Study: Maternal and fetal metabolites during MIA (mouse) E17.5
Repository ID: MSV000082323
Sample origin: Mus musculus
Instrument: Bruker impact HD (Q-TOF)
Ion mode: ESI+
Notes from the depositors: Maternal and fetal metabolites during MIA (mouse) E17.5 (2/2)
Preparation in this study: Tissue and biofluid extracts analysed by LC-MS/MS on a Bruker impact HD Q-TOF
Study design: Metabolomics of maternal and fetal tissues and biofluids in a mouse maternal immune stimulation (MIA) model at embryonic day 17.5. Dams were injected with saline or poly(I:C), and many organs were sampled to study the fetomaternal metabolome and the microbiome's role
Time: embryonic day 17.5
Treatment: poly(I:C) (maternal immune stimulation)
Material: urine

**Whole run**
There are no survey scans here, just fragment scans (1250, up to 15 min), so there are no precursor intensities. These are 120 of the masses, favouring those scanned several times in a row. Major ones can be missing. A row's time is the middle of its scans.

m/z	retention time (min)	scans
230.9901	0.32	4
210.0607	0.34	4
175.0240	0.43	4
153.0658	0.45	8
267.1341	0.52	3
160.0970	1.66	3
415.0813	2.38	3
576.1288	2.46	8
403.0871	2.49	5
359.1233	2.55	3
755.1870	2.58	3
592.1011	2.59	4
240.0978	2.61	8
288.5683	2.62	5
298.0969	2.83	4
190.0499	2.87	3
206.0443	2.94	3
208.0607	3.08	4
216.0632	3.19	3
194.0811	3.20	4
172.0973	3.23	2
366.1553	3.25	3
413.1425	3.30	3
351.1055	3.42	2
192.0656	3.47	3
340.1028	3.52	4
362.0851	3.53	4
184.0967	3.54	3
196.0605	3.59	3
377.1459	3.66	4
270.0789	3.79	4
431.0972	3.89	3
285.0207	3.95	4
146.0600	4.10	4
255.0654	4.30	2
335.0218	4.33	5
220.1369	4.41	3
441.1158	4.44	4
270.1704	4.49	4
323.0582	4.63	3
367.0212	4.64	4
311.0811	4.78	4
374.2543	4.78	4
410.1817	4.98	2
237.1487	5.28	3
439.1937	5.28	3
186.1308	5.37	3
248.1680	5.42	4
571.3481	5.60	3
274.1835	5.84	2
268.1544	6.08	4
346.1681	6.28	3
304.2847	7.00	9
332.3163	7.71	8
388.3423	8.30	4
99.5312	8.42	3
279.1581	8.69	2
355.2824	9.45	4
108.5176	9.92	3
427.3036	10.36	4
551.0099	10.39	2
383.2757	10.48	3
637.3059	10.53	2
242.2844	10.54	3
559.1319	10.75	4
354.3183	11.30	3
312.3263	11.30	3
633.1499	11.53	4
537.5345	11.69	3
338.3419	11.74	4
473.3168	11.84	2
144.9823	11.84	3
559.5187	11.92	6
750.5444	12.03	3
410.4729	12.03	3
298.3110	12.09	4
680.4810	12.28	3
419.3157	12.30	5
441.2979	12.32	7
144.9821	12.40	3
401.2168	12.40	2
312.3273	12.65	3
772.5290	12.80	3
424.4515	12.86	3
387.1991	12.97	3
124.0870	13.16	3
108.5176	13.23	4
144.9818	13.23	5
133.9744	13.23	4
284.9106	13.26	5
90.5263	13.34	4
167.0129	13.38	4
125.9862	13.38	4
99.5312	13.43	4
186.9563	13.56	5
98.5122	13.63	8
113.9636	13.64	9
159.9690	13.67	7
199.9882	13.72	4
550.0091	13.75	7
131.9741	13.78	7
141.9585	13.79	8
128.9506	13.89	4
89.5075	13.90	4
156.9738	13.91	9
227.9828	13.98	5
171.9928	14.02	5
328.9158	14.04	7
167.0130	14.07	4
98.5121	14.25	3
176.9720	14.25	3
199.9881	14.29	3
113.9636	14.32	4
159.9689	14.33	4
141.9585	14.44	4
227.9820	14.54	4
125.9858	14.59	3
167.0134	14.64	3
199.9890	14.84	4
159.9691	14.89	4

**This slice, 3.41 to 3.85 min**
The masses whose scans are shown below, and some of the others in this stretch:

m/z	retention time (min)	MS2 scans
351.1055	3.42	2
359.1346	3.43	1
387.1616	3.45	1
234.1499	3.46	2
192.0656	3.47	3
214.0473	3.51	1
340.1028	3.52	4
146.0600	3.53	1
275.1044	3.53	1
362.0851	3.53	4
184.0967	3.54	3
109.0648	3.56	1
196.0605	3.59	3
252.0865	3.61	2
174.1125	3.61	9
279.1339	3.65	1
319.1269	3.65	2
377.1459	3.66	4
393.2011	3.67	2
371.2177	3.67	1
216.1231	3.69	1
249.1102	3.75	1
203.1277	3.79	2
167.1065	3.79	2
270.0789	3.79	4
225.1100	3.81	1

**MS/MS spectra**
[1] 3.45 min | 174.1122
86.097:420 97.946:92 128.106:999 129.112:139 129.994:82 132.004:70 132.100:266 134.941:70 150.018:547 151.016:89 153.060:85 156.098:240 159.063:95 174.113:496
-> Precursor loses CH2O2 to 128.106. C8H16NO3+; most likely C8H15NO3 as [M+H]+. No structure assigned. Likely class: Carboxylic acids and derivatives. A better scan would help confirm this.
Ranked candidates for C8H15NO3 [M+H]+:
19% N-acetyl-l-leucine, CC(=O)NC(CC(C)C)C(=O)O
4% N-Acetyl-allo-isoleucine, CCC(C)C(NC(C)=O)C(=O)O
77% not listed

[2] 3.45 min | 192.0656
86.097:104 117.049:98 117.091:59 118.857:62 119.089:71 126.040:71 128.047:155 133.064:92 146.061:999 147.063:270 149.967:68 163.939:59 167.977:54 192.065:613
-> Precursor loses CH2O2 to 146.061. Likely (2-oxo-2,3-dihydro-1H-indol-3-yl)acetic acid, O=C(O)CC1C(O)=Nc2ccccc21 (C10H9NO3, [M+H]+). Likely class: Indoles and derivatives. A better scan would help confirm this.
Ranked candidates for C10H9NO3 [M+H]+:
73% (2-oxo-2,3-dihydro-1H-indol-3-yl)acetic acid, O=C(O)CC1C(O)=Nc2ccccc21
3% 4-hydroxy-1,2-dihydroquinoline-2-carboxylic acid, O=C(O)C1C=C(O)c2ccccc2N1
24% not listed

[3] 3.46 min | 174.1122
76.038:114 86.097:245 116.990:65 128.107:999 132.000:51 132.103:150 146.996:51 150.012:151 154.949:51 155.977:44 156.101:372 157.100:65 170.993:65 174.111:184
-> Precursor loses H2O to 156.101, C2H2O to 132.103, CH2O2 to 128.107. C8H16NO3+; most likely C8H15NO3 as [M+H]+. No structure assigned. Likely class: Carboxylic acids and derivatives. A better scan would help confirm this.
Ranked candidates for C8H15NO3 [M+H]+:
19% N-acetyl-l-leucine, CC(=O)NC(CC(C)C)C(=O)O
4% N-Acetyl-allo-isoleucine, CCC(C)C(NC(C)=O)C(=O)O
77% not listed

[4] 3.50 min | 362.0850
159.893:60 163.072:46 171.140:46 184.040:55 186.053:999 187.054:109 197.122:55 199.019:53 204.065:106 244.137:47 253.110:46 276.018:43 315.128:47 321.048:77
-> Precursor loses C6H8O6 to 186.053. C15H17NNaO8+; most likely C15H17NO8 as [M+Na]+. No structure assigned. Likely class: Organooxygen compounds. A better scan would help confirm this.

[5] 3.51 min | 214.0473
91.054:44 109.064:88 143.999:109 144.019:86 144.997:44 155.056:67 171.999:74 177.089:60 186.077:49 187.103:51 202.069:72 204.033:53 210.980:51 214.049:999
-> Comes out with scan 2, and together they fit one molecule, C10H9NO3, as [M+H]+ there and [M+Na]+ here. That would make the ion C10H9NNaO3+.

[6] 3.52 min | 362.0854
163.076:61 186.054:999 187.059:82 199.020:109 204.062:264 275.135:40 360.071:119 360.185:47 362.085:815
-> Precursor loses C6H8O6 to 186.054. C15H17NNaO8+; most likely C15H17NO8 as [M+Na]+. No structure assigned. Likely class: Organooxygen compounds. A better scan would help confirm this.

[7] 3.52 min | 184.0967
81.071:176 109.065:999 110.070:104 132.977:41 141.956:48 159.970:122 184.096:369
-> Peaks explained: 109.065 C7H9O+, 81.071 C6H9+. Composition C9H14NO3+; not identified further. Likely class: Carboxylic acids and derivatives.

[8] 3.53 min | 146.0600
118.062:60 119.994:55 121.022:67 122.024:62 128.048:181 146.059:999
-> Composition C9H8NO+; not identified further. May be an in-source fragment.

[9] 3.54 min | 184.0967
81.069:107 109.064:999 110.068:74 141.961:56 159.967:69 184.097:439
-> Composition C9H14NO3+; not identified further. Likely class: Carboxylic acids and derivatives.

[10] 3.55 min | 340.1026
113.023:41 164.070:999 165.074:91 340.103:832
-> Comes out with scan 4, and together they fit one molecule, C15H17NO8, as [M+Na]+ there and [M+H]+ here. That would make the ion C15H18NO8+.
Ranked candidates for C15H17NO8 [M+H]+:
29% O=C1CCc2cc(OC3OC(C(=O)O)C(O)C(O)C3O)ccc2N1
4% C=CC(=O)Nc1ccc(OC2OC(C(=O)O)C(O)C(O)C2O)cc1
4% 5-Hydroxy-6-methoxyindole glucuronide, COc1cc2[nH]ccc2cc1OC1OC(C(=O)O)C(O)C(O)C1O
63% not listed

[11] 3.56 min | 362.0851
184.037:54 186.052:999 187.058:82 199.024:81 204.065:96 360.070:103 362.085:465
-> Precursor loses C6H8O6 to 186.052. C15H17NNaO8+; most likely C15H17NO8 as [M+Na]+. No structure assigned. Likely class: Organooxygen compounds.
Ranked candidates for C15H17NO8 [M+Na]+:
7% 6-Hydroxy-5-methoxyindole glucuronide, COc1cc2cc[nH]c2cc1OC1OC(C(=O)O)C(O)C(O)C1O
3% 5-Hydroxy-6-methoxyindole glucuronide, COc1cc2[nH]ccc2cc1OC1OC(C(=O)O)C(O)C(O)C1O
90% not listed

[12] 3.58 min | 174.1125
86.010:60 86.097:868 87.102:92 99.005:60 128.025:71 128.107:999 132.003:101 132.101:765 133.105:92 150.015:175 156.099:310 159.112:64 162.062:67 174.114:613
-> Precursor loses CH2O2 to 128.107. Ranked ion formulas (unconfirmed): C8H16NO3+ 0.97. Top candidate: [M+H]+ of C8H15NO3. Assuming C8H16NO3+: fragment formulas: 128.107 C7H14NO+, 86.097 C5H12N+. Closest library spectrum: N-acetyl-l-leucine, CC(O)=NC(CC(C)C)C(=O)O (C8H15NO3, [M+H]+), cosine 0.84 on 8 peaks; too weak to name it.

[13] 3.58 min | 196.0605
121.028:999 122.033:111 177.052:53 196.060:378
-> Precursor loses C2H5NO2 to 121.028. Composition C9H10NO4+; not identified further. A better scan would help confirm this.

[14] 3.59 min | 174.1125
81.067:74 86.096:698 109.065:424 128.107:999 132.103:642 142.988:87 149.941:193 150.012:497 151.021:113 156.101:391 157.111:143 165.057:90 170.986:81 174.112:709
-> C8H16NO3+; most likely C8H15NO3 as [M+H]+. No structure assigned. Likely class: Carboxylic acids and derivatives.
Ranked candidates for C8H15NO3 [M+H]+:
18% N-acetyl-l-leucine, CC(=O)NC(CC(C)C)C(=O)O
13% N-Acetyl-allo-isoleucine, CCC(C)C(NC(C)=O)C(=O)O
6% N-acetyl-d-norleucine, CCCCC(NC(C)=O)C(=O)O
63% not listed

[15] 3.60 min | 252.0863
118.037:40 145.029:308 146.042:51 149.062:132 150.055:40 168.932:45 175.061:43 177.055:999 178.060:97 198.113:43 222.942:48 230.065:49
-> Precursor loses C2H5NO2 to 177.055. Best ion formula, uncertain: C12H14NO5+. This spectrum alone may not be enough to confirm it.

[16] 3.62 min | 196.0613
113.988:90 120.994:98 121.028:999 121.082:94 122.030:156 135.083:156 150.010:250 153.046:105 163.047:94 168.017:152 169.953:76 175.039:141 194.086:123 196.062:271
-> Precursor loses C2H5NO2 to 121.028. Composition C9H10NO4+; not identified further. A better scan would help confirm this.

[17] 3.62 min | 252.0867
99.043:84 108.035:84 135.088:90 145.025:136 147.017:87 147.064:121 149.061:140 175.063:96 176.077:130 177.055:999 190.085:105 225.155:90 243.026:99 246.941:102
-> Precursor loses C2H5NO2 to 177.055. Assigned ions: 190.085 C11H12NO2+, 177.055 C10H9O3+. C12H14NO5+; most likely C12H13NO5 as [M+H]+. No structure assigned. Likely class: Carboxylic acids and derivatives.
Ranked candidates for C12H13NO5 [M+H]+:
42% N-feruloylglycine, COc1cc(C=CC(=O)NCC(=O)O)ccc1O
4% Prolipyrone C, CC(=CC(=O)NCC(=O)O)c1ccc(C)c(=O)o1
54% not listed

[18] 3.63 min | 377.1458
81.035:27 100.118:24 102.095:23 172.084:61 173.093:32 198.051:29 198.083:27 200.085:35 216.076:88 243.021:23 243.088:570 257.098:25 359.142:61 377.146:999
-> Peaks explained: 216.076 C11H10N3O2+, 198.051 C7H8N3O4+, 173.093 C7H13N2O3+, 81.035 C5H5O+. Tentatively Riboflavin, Cc1cc2nc3c(=O)[nH]c(=O)nc-3n(CC(O)C(O)C(O)CO)c2cc1C (C17H20N4O6, [M+H]+). Likely class: Pteridines and derivatives.
Ranked candidates for C17H20N4O6 [M+H]+:
59% Riboflavin, Cc1cc2nc3c(=O)[nH]c(=O)nc-3n(CC(O)C(O)C(O)CO)c2cc1C
13% Cc1cccc2c1nc1c(=O)n(C)c(=O)nc-1n2CC(O)C(O)C(O)CO
12% Cc1cc2nc(-c3nnco3)c(=O)n(CC(O)C(O)C(O)CO)c2cc1C
5% Cc1cc2nc3[nH]c(=O)n(CC(O)C(O)C(O)CO)c(=O)c3nc2cc1C
11% not listed

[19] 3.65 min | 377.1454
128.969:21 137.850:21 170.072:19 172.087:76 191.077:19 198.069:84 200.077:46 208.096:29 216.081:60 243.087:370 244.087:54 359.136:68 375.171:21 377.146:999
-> Precursor loses H2O to 359.136. Tentatively Riboflavin, Cc1cc2nc3c(=O)[nH]c(=O)nc-3n(CC(O)C(O)C(O)CO)c2cc1C (C17H20N4O6, [M+H]+). Likely class: Pteridines and derivatives.
Ranked candidates for C17H20N4O6 [M+H]+:
59% Riboflavin, Cc1cc2nc3c(=O)[nH]c(=O)nc-3n(CC(O)C(O)C(O)CO)c2cc1C
41% not listed

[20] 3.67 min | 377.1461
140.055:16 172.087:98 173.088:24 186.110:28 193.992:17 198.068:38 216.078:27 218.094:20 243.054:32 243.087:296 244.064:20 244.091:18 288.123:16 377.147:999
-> Assigned ions: 288.123 C16H18NO4+, 216.078 C11H10N3O2+, 172.087 C10H10N3+. Likely Riboflavin, Cc1cc2nc3c(=O)[nH]c(=O)nc-3n(CC(O)C(O)C(O)CO)c2cc1C (C17H20N4O6, [M+H]+). Likely class: Pteridines and derivatives.
Ranked candidates for C17H20N4O6 [M+H]+:
77% Riboflavin, Cc1cc2nc3c(=O)[nH]c(=O)nc-3n(CC(O)C(O)C(O)CO)c2cc1C
7% Cc1cc2nc3[nH]c(=O)n(CC(O)C(O)C(O)CO)c(=O)c3nc2cc1C
6% Cc1ccc2c(nc3c(=O)[nH]c(=O)nc-3n2CC(O)C(O)C(O)CO)c1C
10% not listed

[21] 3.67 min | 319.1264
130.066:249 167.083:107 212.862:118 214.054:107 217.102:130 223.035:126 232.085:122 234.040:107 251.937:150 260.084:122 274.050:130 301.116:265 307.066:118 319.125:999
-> Precursor loses H2O to 301.116.

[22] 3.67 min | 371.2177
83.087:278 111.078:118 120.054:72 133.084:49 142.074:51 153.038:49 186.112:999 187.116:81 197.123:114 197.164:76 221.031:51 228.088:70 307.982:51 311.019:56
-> Best ion formula, uncertain: C18H31N2O6+.

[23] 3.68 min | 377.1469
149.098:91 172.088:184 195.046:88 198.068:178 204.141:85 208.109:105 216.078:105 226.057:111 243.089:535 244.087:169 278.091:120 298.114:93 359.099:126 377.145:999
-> Tentatively Riboflavin, Cc1cc2nc3c(=O)[nH]c(=O)nc-3n(CC(O)C(O)C(O)CO)c2cc1C (C17H20N4O6, [M+H]+). Likely class: Pteridines and derivatives.
Ranked candidates for C17H20N4O6 [M+H]+:
57% Riboflavin, Cc1cc2nc3c(=O)[nH]c(=O)nc-3n(CC(O)C(O)C(O)CO)c2cc1C
9% Cc1ccc2c(nc3c(=O)[nH]c(=O)nc-3n2CC(O)C(O)C(O)CO)c1C
4% Cc1cc2nc3c(=O)n(O)c(=O)nc-3n(CC(O)C(O)CCO)c2cc1C (in silico)
30% not listed

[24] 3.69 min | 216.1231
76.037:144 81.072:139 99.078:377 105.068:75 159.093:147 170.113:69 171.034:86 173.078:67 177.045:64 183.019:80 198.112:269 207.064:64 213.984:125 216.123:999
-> Precursor loses H2O to 198.112. Best ion formula, uncertain: C10H18NO4+.

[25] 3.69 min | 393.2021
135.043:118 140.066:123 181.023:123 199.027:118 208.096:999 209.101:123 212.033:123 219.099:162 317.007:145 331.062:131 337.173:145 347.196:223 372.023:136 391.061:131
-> Precursor loses CH2O2 to 347.196. Best ion formula, uncertain: C18H30N2NaO6+. A better scan would help confirm this.

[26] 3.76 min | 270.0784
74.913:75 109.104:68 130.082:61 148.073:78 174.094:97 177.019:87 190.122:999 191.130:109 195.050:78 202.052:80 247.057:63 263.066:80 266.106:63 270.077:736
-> Precursor loses SO3 to 190.122. Ranked ion formulas (unconfirmed): C12H16NO4S+ 0.19.

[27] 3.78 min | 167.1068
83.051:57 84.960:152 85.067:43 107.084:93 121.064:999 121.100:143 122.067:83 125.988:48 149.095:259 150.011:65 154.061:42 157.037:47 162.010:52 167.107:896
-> Precursor loses H2O to 149.095, C2H6O to 121.064. C10H15O2+; most likely C10H14O2 as [M+H]+. No structure assigned. A better scan would help confirm this.

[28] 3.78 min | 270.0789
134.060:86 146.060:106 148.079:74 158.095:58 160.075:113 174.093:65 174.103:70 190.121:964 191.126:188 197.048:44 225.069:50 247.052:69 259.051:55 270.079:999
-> Precursor loses SO3 to 190.121. Ranked ion formulas (unconfirmed): C12H16NO4S+ 0.19.

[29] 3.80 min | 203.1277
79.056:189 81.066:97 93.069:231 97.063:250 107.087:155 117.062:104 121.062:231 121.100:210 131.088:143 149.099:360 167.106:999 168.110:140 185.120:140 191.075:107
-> Precursor loses 2 H2O to 167.106. Best ion formula, uncertain: C10H19O4+. A better scan would help confirm this.

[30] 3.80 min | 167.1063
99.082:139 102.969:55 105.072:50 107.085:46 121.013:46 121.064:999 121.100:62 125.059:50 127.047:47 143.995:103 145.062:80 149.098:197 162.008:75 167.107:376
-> Precursor loses C2H6O to 121.064. Composition C10H15O2+; not identified further. A better scan would help confirm this.

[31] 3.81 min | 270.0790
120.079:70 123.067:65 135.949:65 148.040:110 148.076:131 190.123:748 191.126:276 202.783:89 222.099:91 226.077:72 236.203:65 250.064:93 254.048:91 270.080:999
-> Precursor loses SO3 to 190.123.

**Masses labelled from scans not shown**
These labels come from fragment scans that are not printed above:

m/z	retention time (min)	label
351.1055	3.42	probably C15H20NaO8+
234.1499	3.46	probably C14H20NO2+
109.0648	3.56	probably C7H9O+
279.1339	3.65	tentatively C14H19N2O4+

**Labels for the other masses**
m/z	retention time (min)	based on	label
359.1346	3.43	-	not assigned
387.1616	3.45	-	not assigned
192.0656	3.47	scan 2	likely (2-oxo-2,3-dihydro-1H-indol-3-yl)acetic acid, C10H9NO3 [M+H]+
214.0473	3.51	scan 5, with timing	probably [M+Na]+ of the molecule that gives 192.0656 (likely (2-oxo-2,3-dihydro-1H-indol-3-yl)acetic acid)
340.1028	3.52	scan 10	probably C15H17NO8 [M+H]+
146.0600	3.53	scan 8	probably C9H8NO+
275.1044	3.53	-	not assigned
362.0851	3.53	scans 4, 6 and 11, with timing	probably [M+Na]+ of the molecule that gives 340.1028 (C15H17NO8)
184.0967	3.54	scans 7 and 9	C9H14NO3+
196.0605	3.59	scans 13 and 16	probably C9H10NO4+
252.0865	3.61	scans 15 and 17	probably C12H13NO5 [M+H]+
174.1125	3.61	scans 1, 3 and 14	probably C8H15NO3 [M+H]+
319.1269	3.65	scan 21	not assigned
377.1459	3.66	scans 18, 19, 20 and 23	likely Riboflavin, C17H20N4O6 [M+H]+
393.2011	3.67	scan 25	tentatively C18H30N2NaO6+
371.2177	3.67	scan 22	tentatively C18H31N2O6+
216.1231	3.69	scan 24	tentatively C10H18NO4+
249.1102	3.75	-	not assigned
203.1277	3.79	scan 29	tentatively C10H19O4+
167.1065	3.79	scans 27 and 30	probably C10H14O2 [M+H]+
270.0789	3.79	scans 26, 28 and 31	not assigned
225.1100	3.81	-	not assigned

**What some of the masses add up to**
- At 3.47 min, 2 masses probably come from one molecule, likely (2-oxo-2,3-dihydro-1H-indol-3-yl)acetic acid (C10H9NO3): 192.0656 [M+H]+ and 214.0473 [M+Na]+.
- At 3.52 min, 2 masses probably come from one molecule, C15H17NO8: 340.1028 [M+H]+ and 362.0851 [M+Na]+.